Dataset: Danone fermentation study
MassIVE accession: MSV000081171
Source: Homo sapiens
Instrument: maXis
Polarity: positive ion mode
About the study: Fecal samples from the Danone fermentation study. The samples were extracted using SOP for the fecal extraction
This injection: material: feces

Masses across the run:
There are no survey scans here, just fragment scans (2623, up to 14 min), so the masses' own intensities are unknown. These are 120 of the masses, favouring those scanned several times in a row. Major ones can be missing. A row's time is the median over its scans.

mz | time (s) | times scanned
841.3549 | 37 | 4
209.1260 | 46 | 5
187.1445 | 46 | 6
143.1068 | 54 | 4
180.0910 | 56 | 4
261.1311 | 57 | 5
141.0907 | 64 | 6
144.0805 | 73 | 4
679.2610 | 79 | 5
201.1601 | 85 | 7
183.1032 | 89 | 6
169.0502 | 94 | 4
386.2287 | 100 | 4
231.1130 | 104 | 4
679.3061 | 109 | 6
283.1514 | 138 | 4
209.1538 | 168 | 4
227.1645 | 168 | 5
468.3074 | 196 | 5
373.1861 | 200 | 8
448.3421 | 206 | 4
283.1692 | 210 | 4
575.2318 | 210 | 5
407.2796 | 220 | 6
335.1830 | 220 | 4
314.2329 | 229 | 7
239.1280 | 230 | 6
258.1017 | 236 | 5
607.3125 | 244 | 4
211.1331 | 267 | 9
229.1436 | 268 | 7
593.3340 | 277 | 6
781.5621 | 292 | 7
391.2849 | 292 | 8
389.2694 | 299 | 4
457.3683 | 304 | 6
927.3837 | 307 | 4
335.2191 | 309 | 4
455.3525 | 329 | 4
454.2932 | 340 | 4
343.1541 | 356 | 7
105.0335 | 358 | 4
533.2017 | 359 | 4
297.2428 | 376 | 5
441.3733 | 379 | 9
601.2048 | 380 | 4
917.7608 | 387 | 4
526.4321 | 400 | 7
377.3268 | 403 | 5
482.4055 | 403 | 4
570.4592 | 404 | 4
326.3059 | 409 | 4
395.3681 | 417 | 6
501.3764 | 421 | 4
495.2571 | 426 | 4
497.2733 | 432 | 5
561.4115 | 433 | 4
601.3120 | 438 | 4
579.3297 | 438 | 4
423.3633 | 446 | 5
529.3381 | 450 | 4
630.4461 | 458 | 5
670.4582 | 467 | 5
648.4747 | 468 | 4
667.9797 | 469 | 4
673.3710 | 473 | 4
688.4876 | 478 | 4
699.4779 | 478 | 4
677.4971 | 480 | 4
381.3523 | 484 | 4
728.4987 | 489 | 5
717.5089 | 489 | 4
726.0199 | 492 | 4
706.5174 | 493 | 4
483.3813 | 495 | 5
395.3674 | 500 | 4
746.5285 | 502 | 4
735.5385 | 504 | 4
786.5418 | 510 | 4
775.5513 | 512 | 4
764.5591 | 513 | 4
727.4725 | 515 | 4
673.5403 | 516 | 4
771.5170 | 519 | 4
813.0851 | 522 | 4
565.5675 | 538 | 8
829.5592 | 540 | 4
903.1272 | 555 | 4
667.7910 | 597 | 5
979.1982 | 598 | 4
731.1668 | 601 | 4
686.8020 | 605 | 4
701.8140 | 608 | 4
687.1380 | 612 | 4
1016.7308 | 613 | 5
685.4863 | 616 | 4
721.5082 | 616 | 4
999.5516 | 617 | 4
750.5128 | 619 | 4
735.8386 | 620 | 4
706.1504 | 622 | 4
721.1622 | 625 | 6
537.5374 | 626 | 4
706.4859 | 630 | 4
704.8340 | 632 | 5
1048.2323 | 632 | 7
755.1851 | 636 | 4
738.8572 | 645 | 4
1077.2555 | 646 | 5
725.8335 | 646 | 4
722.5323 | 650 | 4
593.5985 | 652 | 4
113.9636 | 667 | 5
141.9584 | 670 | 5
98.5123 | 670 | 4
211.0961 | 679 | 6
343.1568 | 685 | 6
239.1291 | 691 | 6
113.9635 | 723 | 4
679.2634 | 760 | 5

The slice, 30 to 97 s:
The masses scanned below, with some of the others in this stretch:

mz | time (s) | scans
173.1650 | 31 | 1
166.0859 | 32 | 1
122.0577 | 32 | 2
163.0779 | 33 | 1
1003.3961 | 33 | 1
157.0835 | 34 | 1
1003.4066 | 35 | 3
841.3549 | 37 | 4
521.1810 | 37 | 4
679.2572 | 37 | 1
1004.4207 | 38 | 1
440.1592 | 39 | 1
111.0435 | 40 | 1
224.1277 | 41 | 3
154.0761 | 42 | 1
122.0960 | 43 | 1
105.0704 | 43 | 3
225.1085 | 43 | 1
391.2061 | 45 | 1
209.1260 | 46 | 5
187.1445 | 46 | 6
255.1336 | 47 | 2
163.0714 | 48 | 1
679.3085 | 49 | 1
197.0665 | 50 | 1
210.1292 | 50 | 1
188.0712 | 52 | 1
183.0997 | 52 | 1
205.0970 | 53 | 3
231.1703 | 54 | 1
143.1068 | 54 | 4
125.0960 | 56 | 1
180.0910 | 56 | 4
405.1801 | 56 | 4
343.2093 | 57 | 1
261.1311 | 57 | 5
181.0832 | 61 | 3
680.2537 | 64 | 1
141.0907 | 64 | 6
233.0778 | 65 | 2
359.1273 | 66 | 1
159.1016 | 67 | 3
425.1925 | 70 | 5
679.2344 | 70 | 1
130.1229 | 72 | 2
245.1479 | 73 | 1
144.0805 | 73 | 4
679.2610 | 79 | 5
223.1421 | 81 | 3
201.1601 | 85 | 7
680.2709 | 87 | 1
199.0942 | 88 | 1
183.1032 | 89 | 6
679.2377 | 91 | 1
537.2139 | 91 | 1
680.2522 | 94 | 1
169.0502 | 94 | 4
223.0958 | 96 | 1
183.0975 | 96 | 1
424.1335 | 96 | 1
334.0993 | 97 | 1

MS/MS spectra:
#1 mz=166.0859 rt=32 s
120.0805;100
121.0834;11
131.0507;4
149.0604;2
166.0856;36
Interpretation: Best structure, with high confidence: Phenylalanine, NC(Cc1ccccc1)C(=O)O (C9H11NO2, [M+H]+). Likely class: Carboxylic acids and derivatives.
Peak assignments: m/z 120.0805 C8H10N+ phenylalanine immonium | m/z 166.0856 C9H12NO2+ precursor
Candidates for C9H11NO2 [M+H]+, with the chance of each: 0.93 Phenylalanine, NC(Cc1ccccc1)C(=O)O | 0.07 not listed

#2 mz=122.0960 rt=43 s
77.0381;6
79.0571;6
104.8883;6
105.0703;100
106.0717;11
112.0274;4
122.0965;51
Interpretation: Composition C8H12N+; not identified further. Likely class: Benzene and substituted derivatives.
Peak assignments: m/z 77.0381 C6H5+ (loss of C2H7N) | m/z 105.0703 C8H9+ (loss of NH3) | m/z 122.0965 C8H12N+ precursor

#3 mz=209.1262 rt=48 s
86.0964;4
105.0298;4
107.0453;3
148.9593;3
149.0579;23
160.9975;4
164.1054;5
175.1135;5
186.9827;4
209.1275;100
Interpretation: [M+Na]+ of C9H18N2O2; a weak lead is N-(5-acetamidopentyl)acetamide, CC(=O)NCCCCCNC(C)=O or something close to it. This ion alone may not settle the call.
Peak assignments: m/z 86.0964 C5H12N+ (loss of C4H6NNaO2) | m/z 149.0579 C7H10NaO2+ (loss of C2H8N2) | m/z 164.1054 C8H15NNaO+ (loss of CH3NO) | m/z 209.1275 C9H18N2NaO2+ precursor

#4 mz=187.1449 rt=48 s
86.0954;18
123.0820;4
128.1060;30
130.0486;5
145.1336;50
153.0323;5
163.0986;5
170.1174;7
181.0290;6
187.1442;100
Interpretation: Elutes with scan 3, and together they fit one molecule, C9H18N2O2, as [M+Na]+ there and [M+H]+ here. So this ion is probably C9H19N2O2+.

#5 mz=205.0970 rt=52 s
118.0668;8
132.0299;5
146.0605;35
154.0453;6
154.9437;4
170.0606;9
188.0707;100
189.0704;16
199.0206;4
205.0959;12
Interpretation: [M+H]+ of C11H12N2O2, probably Tryptophan, NC(Cc1c[nH]c2ccccc12)C(=O)O. This scan alone may not settle the call.
Peak assignments: m/z 146.0605 C9H8NO+ (loss of C2H5NO) | m/z 170.0606 C11H8NO+ (loss of H2O + NH3) | m/z 188.0707 C11H10NO2+ (loss of NH3) | m/z 205.0959 C11H13N2O2+ precursor
Candidates for C11H12N2O2 [M+H]+, with the chance of each: 0.87 Tryptophan, NC(Cc1c[nH]c2ccccc12)C(=O)O | 0.13 not listed

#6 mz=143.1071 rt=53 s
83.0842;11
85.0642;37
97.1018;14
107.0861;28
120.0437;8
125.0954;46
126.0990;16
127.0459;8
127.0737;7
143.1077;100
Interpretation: Ion C8H15O2+, likely [M+H]+ of C8H14O2; structure open.
Peak assignments: m/z 85.0642 C5H9O+ (loss of C3H6O) | m/z 97.1018 C7H13+ (loss of CH2O2) | m/z 107.0861 C8H11+ (loss of 2 H2O) | m/z 125.0954 C8H13O+ (loss of H2O) | m/z 143.1077 C8H15O2+ precursor

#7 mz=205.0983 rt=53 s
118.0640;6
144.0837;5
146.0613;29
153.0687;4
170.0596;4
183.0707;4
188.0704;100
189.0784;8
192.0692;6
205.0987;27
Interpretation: [M+H]+ of C11H12N2O2; best candidate, uncertain: Tryptophan, NC(Cc1c[nH]c2ccccc12)C(=O)O. This scan alone may not settle the call.
Peak assignments: m/z 170.0596 C11H8NO+ (loss of H2O + NH3) | m/z 188.0704 C11H10NO2+ (loss of NH3) | m/z 205.0987 C11H13N2O2+ precursor
Candidates for C11H12N2O2 [M+H]+, with the chance of each: 0.66 Tryptophan, NC(Cc1c[nH]c2ccccc12)C(=O)O | 0.34 not listed

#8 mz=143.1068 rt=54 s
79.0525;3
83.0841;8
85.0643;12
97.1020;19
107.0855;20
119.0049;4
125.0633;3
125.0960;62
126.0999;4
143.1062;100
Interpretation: Composition C8H15O2+; not identified further. This scan alone may not settle the call.
Peak assignments: m/z 85.0643 C5H9O+ (loss of C3H6O) | m/z 97.1020 C7H13+ (loss of CH2O2) | m/z 107.0855 C8H11+ (loss of 2 H2O) | m/z 125.0960 C8H13O+ (loss of H2O) | m/z 143.1062 C8H15O2+ precursor

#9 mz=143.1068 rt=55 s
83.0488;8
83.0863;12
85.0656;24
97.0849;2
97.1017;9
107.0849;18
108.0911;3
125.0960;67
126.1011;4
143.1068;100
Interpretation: Ion C8H15O2+, likely [M+H]+ of C8H14O2; structure open.
Peak assignments: m/z 83.0488 C5H7O+ (loss of C3H8O) | m/z 83.0863 C6H11+ (loss of C2H4O2) | m/z 85.0656 C5H9O+ (loss of C3H6O) | m/z 97.1017 C7H13+ (loss of CH2O2) | m/z 107.0849 C8H11+ (loss of 2 H2O) | m/z 125.0960 C8H13O+ (loss of H2O) | m/z 143.1068 C8H15O2+ precursor

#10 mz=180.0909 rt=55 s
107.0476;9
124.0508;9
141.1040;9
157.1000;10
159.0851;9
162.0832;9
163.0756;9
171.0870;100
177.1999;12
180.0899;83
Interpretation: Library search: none. No formula scored well.

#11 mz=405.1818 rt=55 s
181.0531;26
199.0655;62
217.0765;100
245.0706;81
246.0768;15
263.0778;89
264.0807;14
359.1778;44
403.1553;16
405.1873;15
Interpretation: Best ion formula, uncertain: C24H25N2O4+. This scan alone may not settle the call.

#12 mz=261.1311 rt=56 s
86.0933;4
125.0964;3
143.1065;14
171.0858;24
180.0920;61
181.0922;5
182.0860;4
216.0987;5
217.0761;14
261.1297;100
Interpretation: Best ion formula, uncertain: C10H22NaO6+. This ion alone may not settle the call.

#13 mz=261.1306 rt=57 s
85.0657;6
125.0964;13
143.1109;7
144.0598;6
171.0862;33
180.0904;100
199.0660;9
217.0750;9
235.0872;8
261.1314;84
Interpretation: Best ion formula, uncertain: C10H22NaO6+. This ion alone may not settle the call.

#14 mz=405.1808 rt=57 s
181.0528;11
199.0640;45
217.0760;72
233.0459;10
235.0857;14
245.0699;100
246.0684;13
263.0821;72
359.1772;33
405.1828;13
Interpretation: Best ion formula, uncertain: C24H25N2O4+. This scan alone may not settle the call.
Peak assignments: m/z 181.0528 C12H7NO+• | m/z 217.0760 C15H9N2+ (loss of C9H16O4) | m/z 246.0684 C17H10O2+• | m/z 263.0821 C16H11N2O2+ (loss of C8H14O2) | m/z 359.1772 C23H23N2O2+ (loss of CH2O2) | m/z 405.1828 C24H25N2O4+ precursor

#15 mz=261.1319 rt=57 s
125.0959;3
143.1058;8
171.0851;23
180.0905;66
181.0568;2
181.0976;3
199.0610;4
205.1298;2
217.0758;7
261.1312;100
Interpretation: Best ion formula, uncertain: C10H22NaO6+. This ion alone may not settle the call.

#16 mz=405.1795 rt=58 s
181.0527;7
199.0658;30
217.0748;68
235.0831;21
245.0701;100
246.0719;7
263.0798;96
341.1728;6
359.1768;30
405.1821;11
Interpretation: Best ion formula, uncertain: C24H25N2O4+. This scan alone may not settle the call.

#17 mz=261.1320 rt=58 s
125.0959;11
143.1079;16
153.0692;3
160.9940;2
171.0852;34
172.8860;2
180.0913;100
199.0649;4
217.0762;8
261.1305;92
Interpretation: Best ion formula, uncertain: C10H22NaO6+. This ion alone may not settle the call.

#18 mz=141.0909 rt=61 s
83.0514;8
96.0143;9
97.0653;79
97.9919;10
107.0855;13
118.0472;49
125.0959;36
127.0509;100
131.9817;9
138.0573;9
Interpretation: Best ion formula, uncertain: C8H13O2+. Some main peaks are unassigned, so the spectrum may be mixed.

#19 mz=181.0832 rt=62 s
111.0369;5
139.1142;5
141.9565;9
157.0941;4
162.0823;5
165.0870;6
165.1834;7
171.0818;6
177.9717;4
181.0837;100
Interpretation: Best ion formula, uncertain: C8H14NaO3+. This ion alone may not settle the call.

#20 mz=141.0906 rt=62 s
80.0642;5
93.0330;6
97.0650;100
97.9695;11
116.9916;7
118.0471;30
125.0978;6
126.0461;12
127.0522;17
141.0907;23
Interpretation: Composition C8H13O2+; not identified further. This scan alone may not settle the call.
Peak assignments: m/z 93.0330 C6H5O+ | m/z 97.0650 C6H9O+ (loss of C2H4O) | m/z 141.0907 C8H13O2+ precursor

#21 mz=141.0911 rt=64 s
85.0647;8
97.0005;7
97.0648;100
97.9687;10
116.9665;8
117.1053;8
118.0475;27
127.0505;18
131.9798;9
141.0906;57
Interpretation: Composition C8H13O2+; not identified further. This scan alone may not settle the call.
Peak assignments: m/z 85.0647 C5H9O+ (loss of C3H4O) | m/z 97.0648 C6H9O+ (loss of C2H4O) | m/z 141.0906 C8H13O2+ precursor

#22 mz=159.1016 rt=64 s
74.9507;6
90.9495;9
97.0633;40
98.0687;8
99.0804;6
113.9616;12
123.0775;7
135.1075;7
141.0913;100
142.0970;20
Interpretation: Ion C8H15O3+, likely [M+H]+ of C8H14O3; structure open. This scan alone may not settle the call.
Peak assignments: m/z 99.0804 C6H11O+ (loss of C2H4O2) | m/z 141.0913 C8H13O2+ (loss of H2O)

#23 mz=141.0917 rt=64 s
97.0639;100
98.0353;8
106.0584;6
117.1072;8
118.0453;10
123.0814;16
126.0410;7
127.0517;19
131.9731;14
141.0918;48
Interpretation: Appears at about the same time as scan 22, and together they fit one molecule, C8H14O3, as [M+H]+ there and [M+H-H2O]+ here. That would make the ion C8H13O2+.

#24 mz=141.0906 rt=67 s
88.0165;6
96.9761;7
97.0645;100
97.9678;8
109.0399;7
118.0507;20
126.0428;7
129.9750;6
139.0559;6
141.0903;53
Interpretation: Appears at about the same time as scan 22, and together they fit one molecule, C8H14O3, as [M+H]+ there and [M+H-H2O]+ here. That would make the ion C8H13O2+.
Peak assignments: m/z 97.0645 C6H9O+ (loss of C2H4O) | m/z 141.0903 C8H13O2+ precursor

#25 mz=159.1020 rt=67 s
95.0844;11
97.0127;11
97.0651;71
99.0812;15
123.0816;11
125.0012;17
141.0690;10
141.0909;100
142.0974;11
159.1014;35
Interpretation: Ion C8H15O3+, likely [M+H]+ of C8H14O3; structure open. This scan alone may not settle the call.
Peak assignments: m/z 97.0651 C6H9O+ (loss of C2H6O2) | m/z 99.0812 C6H11O+ (loss of C2H4O2) | m/z 123.0816 C8H11O+ (loss of 2 H2O) | m/z 141.0909 C8H13O2+ (loss of H2O) | m/z 159.1014 C8H15O3+ precursor

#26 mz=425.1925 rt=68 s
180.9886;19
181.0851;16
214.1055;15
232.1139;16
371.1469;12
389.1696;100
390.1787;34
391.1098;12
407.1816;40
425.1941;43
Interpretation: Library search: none. No formula scored well. Mass differences fit H2O to 407.1816.

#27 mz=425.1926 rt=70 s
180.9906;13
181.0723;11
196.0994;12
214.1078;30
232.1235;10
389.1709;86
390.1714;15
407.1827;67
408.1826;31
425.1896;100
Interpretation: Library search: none. No formula scored well. Mass differences fit H2O to 407.1827, 2 H2O to 389.1709.

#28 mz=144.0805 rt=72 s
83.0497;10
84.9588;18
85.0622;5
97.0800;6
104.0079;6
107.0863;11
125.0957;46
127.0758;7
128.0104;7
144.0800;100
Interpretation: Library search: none. No formula scored well. Fragments with one fitting formula: 127.0758 C7H11O2+, 107.0863 C8H11+, 83.0497 C5H7O+.

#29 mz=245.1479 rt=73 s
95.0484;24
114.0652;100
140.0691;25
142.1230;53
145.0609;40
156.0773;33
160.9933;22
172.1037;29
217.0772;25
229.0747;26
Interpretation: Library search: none. No formula scored well. Fragments with one fitting formula: 145.0609 C5H9N2O3+, 142.1230 C8H16NO+.

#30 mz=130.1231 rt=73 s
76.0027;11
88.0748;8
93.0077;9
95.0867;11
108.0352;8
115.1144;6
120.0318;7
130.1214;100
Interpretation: Best ion formula, uncertain: C7H16NO+. This scan alone may not settle the call.

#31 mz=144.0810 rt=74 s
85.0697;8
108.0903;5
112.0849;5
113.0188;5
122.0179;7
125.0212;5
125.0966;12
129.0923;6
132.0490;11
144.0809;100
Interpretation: Best ion formula, uncertain: C10H10N+. This ion alone may not settle the call.

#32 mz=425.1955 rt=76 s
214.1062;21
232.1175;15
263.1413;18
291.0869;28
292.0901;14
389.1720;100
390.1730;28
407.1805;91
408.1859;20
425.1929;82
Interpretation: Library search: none. No formula scored well. Mass differences fit C6H10O5 to 263.1413.

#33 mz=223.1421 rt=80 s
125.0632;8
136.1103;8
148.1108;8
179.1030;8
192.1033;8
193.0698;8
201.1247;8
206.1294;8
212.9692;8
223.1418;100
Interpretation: Best ion formula, uncertain: C10H20N2NaO2+. This ion alone may not settle the call.

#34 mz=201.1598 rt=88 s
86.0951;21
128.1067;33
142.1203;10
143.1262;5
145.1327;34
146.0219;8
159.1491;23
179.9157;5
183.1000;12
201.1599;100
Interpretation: Ion C10H21N2O2+, likely [M+H]+ of C10H20N2O2; structure open. Likely class: Carboxylic acids and derivatives.
Peak assignments: m/z 128.1067 C7H14NO+ (loss of C3H7NO) | m/z 145.1327 C7H17N2O+ (loss of C3H4O) | m/z 159.1491 C8H19N2O+ (loss of C2H2O) | m/z 201.1599 C10H21N2O2+ precursor
Candidates for C10H20N2O2 [M+H]+, with the chance of each: 0.11 CCC(=O)NCCCCCNC(C)=O (in silico) | 0.89 not listed

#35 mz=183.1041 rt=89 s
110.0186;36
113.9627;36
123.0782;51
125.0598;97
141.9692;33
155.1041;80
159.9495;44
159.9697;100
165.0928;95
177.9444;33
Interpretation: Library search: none. No formula scored well. Mass differences fit H2O to 165.0928.

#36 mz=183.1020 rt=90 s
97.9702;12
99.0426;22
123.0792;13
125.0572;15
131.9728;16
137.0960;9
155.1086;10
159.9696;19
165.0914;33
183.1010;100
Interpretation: Composition C10H15O3+; not identified further.

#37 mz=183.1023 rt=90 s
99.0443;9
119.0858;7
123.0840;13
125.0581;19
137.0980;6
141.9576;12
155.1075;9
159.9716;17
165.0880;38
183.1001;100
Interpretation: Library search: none. No formula scored well. Mass differences fit CO to 155.1075, CH2O2 + H2O to 119.0858. Fragments with one fitting formula: 155.1075 C9H15O2+, 119.0858 C9H11+, 99.0443 C5H7O2+.

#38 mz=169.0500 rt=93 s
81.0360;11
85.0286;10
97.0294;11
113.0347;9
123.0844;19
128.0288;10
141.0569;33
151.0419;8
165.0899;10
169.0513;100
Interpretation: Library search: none. No formula scored well. Fragments with one fitting formula: 113.0347 C4H5N2O2+, 85.0286 C4H5O2+.

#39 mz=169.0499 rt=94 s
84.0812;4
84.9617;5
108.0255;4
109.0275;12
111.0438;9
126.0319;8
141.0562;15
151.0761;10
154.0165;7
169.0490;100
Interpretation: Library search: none. No formula scored well. Mass differences fit CO to 141.0562.

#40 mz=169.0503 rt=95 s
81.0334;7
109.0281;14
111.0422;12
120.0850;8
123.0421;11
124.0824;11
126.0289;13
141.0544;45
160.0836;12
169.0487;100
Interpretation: Ion C8H9O4+, likely [M+H]+ of C8H8O4; structure open.

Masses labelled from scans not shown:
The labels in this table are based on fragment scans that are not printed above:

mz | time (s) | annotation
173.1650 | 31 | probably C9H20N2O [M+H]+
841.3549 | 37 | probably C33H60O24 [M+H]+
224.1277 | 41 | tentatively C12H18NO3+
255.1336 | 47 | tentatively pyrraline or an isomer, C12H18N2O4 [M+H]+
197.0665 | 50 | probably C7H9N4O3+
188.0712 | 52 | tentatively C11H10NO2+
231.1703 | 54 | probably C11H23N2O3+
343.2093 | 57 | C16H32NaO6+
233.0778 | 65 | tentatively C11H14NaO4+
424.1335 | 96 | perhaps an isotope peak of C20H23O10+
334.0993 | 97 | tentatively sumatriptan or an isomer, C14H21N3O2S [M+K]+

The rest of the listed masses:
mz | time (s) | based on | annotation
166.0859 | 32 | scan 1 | Phenylalanine, C9H11NO2 [M+H]+
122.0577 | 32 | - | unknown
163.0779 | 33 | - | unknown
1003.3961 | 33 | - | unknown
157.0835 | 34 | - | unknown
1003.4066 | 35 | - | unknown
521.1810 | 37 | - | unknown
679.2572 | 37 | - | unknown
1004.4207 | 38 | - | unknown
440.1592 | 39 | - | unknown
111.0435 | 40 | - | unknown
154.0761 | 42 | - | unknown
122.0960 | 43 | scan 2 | C8H12N+
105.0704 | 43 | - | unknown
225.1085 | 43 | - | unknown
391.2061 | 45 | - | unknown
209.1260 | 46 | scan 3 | tentatively N-(5-acetamidopentyl)acetamide or an isomer, C9H18N2O2 [M+Na]+
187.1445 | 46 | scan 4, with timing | probably [M+H]+ of the molecule that gives 209.1260 (tentatively N-(5-acetamidopentyl)acetamide or an isomer)
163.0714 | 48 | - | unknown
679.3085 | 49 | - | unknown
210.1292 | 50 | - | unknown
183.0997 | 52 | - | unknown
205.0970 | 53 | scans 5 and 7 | likely Tryptophan, C11H12N2O2 [M+H]+
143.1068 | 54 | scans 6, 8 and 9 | probably C8H14O2 [M+H]+
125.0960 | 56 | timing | probably [M+H-H2O]+ of the molecule that gives 143.1068 (C8H14O2)
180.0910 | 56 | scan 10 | unknown
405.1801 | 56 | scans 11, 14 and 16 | tentatively C24H25N2O4+
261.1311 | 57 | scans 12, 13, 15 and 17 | tentatively C10H22NaO6+
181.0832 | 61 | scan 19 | tentatively C8H14NaO3+
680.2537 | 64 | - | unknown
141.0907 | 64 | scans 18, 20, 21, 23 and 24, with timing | probably [M+H-H2O]+ of the molecule that gives 159.1016 (C8H14O3)
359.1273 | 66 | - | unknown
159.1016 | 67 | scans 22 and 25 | probably C8H14O3 [M+H]+
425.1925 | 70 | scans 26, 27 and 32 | unknown
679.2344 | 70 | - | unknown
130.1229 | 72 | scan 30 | tentatively C7H16NO+
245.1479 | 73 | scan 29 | unknown
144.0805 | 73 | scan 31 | tentatively C10H10N+
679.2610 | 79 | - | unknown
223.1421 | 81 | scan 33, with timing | probably [M+Na]+ of the molecule that gives 201.1601 (C10H20N2O2)
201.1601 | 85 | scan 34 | probably C10H20N2O2 [M+H]+
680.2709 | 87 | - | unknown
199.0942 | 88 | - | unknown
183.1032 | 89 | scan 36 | probably C10H15O3+
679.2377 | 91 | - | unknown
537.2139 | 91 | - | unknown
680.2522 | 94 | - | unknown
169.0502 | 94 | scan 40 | probably C8H8O4 [M+H]+
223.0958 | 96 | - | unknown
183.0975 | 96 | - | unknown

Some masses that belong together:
- At 46 s, 2 masses probably come from one molecule, tentatively N-(5-acetamidopentyl)acetamide or an isomer (C9H18N2O2): 209.1260 [M+Na]+ and 187.1445 [M+H]+.
- At 54 s, 2 masses probably come from one molecule, C8H14O2: 143.1068 [M+H]+ and 125.0960 [M+H-H2O]+.
- At 67 s, 2 masses probably come from one molecule, C8H14O3: 159.1016 [M+H]+ and 141.0907 [M+H-H2O]+.
- At 85 s, 2 masses probably come from one molecule, C10H20N2O2: 201.1601 [M+H]+ and 223.1421 [M+Na]+.